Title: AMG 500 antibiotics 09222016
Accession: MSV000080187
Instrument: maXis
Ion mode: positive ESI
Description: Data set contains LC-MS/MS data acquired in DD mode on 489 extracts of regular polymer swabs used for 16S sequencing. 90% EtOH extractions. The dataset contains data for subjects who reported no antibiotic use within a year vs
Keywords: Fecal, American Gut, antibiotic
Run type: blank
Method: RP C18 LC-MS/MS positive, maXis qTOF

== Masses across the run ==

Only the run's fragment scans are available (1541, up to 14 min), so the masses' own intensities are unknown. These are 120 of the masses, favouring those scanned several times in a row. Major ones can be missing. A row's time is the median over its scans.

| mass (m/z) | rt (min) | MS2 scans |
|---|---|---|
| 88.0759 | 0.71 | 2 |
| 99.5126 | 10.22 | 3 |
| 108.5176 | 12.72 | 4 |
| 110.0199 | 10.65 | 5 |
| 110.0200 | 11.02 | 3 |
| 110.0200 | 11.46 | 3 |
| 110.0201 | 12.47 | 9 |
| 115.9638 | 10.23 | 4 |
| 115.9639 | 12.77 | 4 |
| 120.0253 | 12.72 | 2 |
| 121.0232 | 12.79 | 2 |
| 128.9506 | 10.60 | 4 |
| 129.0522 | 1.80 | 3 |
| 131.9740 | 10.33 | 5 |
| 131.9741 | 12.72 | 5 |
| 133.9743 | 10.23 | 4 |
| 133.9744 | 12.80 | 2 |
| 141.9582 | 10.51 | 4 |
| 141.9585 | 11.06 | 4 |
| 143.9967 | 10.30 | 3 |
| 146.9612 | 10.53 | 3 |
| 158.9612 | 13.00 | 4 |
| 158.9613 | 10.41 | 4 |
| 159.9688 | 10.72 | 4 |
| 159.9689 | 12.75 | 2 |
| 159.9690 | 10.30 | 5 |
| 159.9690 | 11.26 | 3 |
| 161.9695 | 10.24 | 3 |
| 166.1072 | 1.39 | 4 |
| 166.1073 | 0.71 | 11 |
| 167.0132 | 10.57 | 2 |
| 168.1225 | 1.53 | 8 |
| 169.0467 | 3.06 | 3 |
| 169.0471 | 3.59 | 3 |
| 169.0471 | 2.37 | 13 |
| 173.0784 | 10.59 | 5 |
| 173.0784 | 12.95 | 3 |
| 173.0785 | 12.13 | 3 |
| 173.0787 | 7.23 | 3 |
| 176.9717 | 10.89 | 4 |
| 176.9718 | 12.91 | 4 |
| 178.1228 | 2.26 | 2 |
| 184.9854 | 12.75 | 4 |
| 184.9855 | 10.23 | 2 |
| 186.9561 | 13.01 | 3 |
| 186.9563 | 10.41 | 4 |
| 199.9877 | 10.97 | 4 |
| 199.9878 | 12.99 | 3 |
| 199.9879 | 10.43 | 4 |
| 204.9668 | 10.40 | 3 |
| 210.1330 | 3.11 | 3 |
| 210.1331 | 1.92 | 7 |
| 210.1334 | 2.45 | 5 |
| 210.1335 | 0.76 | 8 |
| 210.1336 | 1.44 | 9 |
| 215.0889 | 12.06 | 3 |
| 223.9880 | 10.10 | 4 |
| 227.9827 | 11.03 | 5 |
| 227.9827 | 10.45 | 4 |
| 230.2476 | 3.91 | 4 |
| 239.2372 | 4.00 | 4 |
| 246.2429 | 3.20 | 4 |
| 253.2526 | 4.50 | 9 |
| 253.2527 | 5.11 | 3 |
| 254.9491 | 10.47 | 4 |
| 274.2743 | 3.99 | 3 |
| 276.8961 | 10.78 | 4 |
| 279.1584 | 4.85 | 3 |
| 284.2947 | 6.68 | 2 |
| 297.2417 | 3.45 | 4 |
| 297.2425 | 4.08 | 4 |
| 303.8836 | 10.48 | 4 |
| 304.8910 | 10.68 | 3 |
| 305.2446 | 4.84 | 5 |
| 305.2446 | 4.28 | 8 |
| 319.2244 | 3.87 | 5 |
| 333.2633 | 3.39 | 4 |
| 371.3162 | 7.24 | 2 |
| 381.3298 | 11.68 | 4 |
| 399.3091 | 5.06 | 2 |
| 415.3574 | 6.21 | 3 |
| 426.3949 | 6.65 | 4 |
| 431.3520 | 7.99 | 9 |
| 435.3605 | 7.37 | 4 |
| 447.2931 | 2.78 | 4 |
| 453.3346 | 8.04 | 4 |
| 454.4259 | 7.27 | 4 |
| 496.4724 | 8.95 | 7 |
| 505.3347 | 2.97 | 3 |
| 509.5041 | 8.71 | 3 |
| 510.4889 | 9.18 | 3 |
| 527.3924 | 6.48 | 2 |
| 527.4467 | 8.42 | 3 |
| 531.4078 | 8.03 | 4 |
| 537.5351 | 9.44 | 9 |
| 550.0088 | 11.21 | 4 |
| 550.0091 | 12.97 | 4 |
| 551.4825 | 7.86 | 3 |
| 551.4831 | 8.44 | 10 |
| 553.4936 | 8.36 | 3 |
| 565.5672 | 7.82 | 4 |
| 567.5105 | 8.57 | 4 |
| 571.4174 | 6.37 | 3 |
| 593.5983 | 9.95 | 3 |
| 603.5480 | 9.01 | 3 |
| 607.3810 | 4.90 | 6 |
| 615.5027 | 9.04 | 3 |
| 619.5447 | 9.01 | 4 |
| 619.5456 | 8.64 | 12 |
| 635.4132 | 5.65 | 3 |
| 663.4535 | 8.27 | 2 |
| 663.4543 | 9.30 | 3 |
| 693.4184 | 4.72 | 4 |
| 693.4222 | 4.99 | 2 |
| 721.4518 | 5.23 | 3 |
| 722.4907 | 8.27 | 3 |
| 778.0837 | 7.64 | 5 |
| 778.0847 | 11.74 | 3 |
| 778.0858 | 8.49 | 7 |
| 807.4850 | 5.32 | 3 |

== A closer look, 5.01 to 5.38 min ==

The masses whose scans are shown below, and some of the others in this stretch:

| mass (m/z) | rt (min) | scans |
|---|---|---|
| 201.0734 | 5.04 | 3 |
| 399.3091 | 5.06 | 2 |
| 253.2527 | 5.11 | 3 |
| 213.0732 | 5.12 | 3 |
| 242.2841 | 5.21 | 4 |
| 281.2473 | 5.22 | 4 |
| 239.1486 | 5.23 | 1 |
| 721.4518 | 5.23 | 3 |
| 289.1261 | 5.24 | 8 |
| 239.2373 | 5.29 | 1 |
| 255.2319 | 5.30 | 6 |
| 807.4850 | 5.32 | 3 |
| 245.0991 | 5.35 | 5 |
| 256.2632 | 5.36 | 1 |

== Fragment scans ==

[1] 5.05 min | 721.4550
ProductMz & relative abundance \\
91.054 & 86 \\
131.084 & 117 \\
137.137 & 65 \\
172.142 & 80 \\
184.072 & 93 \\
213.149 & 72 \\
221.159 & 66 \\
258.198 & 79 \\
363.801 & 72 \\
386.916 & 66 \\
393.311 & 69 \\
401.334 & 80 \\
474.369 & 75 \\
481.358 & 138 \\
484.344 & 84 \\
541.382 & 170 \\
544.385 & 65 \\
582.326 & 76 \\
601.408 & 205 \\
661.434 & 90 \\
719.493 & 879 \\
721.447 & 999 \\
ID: Precursor loses C2H4O2 to 661.434. Small ions: 91.054 C7H7+. No formula scored well. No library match.

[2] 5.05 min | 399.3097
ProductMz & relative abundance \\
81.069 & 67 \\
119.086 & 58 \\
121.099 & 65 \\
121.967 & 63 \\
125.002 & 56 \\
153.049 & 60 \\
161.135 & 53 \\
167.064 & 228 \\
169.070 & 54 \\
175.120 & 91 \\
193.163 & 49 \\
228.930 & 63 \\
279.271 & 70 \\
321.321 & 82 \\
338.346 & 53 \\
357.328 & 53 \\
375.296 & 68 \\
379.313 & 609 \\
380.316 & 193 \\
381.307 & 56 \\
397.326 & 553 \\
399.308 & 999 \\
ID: Small ions: 119.086 C9H11+, 81.069 C6H9+. No formula scored well. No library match.

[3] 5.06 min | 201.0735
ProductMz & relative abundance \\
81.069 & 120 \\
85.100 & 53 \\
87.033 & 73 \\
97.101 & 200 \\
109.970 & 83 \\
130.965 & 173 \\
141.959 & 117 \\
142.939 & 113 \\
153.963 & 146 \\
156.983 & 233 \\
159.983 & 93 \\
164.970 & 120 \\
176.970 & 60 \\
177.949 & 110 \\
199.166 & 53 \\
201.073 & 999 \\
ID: Small ions: 97.101 C7H13+, 81.069 C6H9+. No formula scored well. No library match.

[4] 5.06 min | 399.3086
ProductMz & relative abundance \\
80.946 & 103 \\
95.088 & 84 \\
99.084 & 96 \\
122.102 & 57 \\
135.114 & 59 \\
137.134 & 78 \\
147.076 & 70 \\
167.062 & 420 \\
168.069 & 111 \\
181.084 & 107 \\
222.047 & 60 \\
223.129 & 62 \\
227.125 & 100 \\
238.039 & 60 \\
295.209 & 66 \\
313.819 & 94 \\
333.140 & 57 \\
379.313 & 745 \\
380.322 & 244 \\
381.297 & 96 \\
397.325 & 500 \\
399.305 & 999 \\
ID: Best ion formula, uncertain: C21H44NaO5+. This ion alone may not settle the call. Much of the strong signal is not assigned to this ion.

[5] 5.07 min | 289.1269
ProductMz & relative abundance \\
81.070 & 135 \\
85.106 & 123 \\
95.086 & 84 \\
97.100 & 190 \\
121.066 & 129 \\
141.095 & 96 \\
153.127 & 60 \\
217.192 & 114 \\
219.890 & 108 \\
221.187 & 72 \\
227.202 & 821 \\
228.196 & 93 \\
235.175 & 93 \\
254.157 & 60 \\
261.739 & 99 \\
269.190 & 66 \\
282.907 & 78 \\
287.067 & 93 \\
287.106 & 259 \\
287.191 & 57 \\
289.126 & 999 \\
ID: Small ions: 97.100 C7H13+, 95.086 C7H11+, 81.070 C6H9+. No formula scored well. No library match.

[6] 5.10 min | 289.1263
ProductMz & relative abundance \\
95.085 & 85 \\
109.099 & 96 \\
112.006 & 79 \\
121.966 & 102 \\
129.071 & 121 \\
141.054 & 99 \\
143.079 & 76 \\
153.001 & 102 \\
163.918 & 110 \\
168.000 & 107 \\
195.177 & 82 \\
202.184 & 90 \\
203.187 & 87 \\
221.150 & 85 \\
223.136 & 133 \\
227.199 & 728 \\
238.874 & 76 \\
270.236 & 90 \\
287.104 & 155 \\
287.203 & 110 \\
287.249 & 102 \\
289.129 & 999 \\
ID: Small ions: 129.071 C10H9+, 95.085 C7H11+. No formula scored well. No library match.

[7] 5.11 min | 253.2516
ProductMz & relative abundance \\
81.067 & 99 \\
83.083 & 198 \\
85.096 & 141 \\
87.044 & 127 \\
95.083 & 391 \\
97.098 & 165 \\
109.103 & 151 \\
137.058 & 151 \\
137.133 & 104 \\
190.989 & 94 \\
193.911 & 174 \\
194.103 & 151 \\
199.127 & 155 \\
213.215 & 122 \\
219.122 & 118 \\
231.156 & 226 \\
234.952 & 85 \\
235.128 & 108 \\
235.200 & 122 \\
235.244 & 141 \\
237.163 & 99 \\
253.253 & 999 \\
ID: Composition C17H33O+; not identified further. This scan alone may not settle the call. Much of the strong signal is not assigned to this ion.

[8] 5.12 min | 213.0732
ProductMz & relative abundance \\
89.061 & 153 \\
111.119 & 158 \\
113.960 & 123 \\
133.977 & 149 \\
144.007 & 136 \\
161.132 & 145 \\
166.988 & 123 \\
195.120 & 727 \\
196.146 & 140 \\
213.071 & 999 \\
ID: Small ions: 89.061 C4H9O2+. No formula scored well. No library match.

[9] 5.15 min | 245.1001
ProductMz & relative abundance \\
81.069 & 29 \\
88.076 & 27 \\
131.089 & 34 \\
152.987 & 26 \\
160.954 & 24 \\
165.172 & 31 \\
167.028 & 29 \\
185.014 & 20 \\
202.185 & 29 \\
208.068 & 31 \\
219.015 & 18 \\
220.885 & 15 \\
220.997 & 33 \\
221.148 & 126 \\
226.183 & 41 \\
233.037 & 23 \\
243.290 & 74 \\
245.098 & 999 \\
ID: Small ions: 88.076 C4H10NO+, 81.069 C6H9+. No formula scored well. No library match.

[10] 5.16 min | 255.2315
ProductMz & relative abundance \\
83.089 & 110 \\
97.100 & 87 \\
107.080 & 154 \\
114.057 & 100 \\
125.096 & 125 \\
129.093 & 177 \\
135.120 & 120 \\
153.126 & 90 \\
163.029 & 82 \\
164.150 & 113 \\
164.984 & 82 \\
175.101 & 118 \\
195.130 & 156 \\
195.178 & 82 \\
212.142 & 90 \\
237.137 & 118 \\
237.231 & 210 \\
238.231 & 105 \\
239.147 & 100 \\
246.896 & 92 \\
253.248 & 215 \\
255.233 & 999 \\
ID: Best ion formula, uncertain: C16H31O2+.

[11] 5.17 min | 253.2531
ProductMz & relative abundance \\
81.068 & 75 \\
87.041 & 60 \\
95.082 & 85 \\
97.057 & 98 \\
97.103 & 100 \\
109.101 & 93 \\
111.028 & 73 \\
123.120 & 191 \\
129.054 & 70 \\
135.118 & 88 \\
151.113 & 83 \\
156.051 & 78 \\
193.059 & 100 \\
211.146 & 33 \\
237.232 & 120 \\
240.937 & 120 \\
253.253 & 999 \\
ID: Best ion formula, uncertain: C17H33O+. This scan alone may not settle the call.

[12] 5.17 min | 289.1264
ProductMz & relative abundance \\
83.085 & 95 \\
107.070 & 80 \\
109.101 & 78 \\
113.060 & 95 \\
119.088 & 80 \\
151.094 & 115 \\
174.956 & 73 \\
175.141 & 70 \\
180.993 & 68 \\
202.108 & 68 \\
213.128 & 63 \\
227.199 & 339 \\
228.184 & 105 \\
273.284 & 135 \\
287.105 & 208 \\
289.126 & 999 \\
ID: Small ions: 113.060 C6H9O2+, 109.101 C8H13+, 107.070 C4H11O3+, 83.085 C6H11+. No formula scored well. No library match.

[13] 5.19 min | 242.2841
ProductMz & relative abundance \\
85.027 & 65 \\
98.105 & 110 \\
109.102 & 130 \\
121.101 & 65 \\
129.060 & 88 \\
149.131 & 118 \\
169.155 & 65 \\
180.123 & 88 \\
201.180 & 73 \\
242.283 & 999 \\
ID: Composition C16H36N+; not identified further.

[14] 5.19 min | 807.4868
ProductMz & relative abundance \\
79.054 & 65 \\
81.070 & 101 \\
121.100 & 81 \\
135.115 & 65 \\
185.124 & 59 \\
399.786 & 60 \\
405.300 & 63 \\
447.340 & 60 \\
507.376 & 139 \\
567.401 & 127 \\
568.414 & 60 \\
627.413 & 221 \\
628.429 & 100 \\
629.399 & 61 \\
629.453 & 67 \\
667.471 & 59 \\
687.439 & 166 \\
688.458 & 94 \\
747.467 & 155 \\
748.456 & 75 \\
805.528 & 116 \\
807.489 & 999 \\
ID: Best ion formula, uncertain: C42H72NaO13+.
Fragment ions: m/z 807.489 precursor; m/z 688.458 C40H64O9+•; m/z 687.439 C38H64NaO9+; m/z 629.399 C35H58NaO8+; m/z 628.429 C36H61NaO7+•; m/z 627.413 C34H59O10+; m/z 567.401 C34H56NaO5+; m/z 405.300 C25H41O4+; m/z 81.070 C6H9+; m/z 79.054 C6H7+

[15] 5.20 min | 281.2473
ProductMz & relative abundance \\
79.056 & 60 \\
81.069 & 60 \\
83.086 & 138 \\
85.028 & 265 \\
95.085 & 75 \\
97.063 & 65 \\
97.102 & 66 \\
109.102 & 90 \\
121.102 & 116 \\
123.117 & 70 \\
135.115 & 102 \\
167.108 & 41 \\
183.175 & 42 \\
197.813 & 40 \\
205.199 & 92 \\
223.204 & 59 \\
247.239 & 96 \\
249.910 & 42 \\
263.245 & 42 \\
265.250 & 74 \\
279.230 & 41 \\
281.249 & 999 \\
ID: Composition C18H33O2+; not identified further.

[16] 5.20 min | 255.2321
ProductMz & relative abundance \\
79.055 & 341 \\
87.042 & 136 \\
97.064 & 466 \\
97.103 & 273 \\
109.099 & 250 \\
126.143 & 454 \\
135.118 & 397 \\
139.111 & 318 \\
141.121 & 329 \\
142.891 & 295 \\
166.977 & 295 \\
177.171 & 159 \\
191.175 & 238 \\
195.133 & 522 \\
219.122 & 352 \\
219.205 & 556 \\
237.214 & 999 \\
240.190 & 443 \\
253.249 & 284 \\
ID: No formula scored well. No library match.

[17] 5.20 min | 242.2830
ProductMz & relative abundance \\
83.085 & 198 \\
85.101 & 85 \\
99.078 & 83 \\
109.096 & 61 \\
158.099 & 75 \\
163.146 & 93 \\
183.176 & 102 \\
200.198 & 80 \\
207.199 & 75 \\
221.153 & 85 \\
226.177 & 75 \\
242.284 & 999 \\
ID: Composition C16H36N+; not identified further. This scan alone may not settle the call.

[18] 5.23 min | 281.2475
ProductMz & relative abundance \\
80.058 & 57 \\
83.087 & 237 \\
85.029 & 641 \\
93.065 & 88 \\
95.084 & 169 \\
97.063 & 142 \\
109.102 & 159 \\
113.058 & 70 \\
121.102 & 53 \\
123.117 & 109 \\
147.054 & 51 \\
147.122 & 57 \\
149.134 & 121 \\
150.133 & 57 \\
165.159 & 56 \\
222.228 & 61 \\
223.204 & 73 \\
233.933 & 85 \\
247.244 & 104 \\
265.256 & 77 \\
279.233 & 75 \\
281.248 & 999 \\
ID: Best ion formula, uncertain: C18H33O2+. This scan alone may not settle the call.

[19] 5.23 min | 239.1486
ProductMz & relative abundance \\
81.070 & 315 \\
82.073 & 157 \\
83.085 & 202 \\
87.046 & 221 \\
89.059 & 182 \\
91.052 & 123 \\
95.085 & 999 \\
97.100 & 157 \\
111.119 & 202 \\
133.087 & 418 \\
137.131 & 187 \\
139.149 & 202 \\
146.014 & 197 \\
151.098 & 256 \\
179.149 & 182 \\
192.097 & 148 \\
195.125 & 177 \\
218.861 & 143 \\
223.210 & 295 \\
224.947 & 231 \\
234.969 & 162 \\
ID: Best ion formula, uncertain: C10H23O6+.

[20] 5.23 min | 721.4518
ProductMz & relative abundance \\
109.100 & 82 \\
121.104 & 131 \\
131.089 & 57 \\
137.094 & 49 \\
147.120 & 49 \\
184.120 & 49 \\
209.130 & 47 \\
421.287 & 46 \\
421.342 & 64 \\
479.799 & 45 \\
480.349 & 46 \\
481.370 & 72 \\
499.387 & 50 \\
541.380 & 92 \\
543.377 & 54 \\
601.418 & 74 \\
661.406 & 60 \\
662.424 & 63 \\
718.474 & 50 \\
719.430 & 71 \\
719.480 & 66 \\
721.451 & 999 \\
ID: No formula scored well. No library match.

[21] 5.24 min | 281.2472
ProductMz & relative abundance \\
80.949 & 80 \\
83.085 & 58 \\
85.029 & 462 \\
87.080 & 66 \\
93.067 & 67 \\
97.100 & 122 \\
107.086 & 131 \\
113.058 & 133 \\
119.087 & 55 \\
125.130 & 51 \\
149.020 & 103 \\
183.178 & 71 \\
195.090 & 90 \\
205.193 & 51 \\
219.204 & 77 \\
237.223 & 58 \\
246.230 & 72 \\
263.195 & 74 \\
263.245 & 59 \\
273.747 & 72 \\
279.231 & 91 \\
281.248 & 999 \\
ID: Best ion formula, uncertain: C18H33O2+.

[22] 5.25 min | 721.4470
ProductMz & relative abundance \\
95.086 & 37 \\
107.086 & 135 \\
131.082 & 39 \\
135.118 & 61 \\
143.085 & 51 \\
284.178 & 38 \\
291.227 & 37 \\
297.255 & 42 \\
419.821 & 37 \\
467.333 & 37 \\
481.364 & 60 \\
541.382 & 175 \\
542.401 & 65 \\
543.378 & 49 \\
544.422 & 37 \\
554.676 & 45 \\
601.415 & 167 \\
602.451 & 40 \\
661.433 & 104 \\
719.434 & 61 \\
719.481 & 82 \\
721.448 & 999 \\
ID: Precursor loses C6H12O6 to 541.382. Small ions: 143.085 C11H11+, 107.086 C8H11+, 95.086 C7H11+. No formula scored well. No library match.

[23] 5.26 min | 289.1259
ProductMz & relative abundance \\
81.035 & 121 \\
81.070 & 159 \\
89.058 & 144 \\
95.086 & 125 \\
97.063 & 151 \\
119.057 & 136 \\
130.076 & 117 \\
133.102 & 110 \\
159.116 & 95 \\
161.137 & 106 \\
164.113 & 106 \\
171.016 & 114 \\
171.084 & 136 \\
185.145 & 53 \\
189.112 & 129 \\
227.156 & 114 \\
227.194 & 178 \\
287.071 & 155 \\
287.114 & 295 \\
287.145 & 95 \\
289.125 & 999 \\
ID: Small ions: 159.116 C12H15+, 95.086 C7H11+, 81.070 C6H9+. No formula scored well. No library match.

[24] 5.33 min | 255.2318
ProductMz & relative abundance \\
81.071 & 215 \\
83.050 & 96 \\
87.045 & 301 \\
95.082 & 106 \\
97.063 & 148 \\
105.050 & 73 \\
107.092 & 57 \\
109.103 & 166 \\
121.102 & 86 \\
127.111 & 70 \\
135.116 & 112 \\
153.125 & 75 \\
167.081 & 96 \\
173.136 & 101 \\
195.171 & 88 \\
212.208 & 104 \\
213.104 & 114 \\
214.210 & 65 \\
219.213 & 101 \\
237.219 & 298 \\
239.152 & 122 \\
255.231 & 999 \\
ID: Ion C16H31O2+, likely [M+H]+ of C16H30O2; structure open.

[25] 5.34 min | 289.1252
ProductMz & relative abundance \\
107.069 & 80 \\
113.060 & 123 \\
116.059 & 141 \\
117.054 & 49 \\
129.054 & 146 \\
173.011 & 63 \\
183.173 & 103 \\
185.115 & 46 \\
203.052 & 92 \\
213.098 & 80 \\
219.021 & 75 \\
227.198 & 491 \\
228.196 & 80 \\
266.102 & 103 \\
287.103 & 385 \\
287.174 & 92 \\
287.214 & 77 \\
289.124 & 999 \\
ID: Small ions: 117.054 C5H9O3+, 113.060 C6H9O2+, 107.069 C4H11O3+. No formula scored well. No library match.

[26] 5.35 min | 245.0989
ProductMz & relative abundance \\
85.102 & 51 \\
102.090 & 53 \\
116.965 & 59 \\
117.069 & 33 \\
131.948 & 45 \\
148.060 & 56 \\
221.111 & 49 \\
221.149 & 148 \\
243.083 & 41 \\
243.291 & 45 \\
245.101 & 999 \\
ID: Small ions: 117.069 C9H9+, 85.102 C6H13+. No formula scored well. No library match.

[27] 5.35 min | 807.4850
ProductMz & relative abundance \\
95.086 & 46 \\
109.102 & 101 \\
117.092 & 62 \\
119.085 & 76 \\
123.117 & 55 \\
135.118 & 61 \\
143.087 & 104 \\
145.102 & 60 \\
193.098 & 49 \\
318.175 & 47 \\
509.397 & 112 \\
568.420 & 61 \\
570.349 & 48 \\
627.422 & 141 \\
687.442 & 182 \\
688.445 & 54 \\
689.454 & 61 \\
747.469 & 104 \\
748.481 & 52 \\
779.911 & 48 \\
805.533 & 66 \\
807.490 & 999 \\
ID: Precursor loses C6H12O6 to 627.422. Small ions: 145.102 C11H13+, 123.117 C9H15+, 119.085 C9H11+, 117.092 C6H13O2+, 109.102 C8H13+, 95.086 C7H11+. No formula scored well. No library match.

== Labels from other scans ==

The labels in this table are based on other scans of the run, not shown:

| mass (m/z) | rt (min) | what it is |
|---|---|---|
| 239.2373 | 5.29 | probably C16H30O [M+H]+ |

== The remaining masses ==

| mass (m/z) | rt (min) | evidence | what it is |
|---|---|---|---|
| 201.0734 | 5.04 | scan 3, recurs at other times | unknown (perhaps background, or a peak's tail) |
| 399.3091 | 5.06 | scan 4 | tentatively C21H44NaO5+ (the spectrum may be mixed) |
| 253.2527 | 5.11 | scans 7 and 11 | probably C17H33O+ (the spectrum may be mixed) |
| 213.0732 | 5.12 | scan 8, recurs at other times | unknown (perhaps background, or a peak's tail) |
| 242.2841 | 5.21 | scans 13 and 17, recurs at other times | probably C16H36N+ (perhaps background, or a peak's tail) |
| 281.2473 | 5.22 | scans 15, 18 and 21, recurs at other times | probably C18H33O2+ (perhaps background, or a peak's tail) |
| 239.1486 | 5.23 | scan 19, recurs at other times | tentatively C10H23O6+ (perhaps background, or a peak's tail) |
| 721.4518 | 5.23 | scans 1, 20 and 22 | unknown |
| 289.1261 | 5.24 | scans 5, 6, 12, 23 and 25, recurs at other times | unknown (perhaps background, or a peak's tail) |
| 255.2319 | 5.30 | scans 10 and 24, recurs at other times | probably C16H30O2 [M+H]+ (perhaps background, or a peak's tail) |
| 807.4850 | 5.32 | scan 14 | tentatively C42H72NaO13+ |
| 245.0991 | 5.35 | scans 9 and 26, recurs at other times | unknown (perhaps background, or a peak's tail) |
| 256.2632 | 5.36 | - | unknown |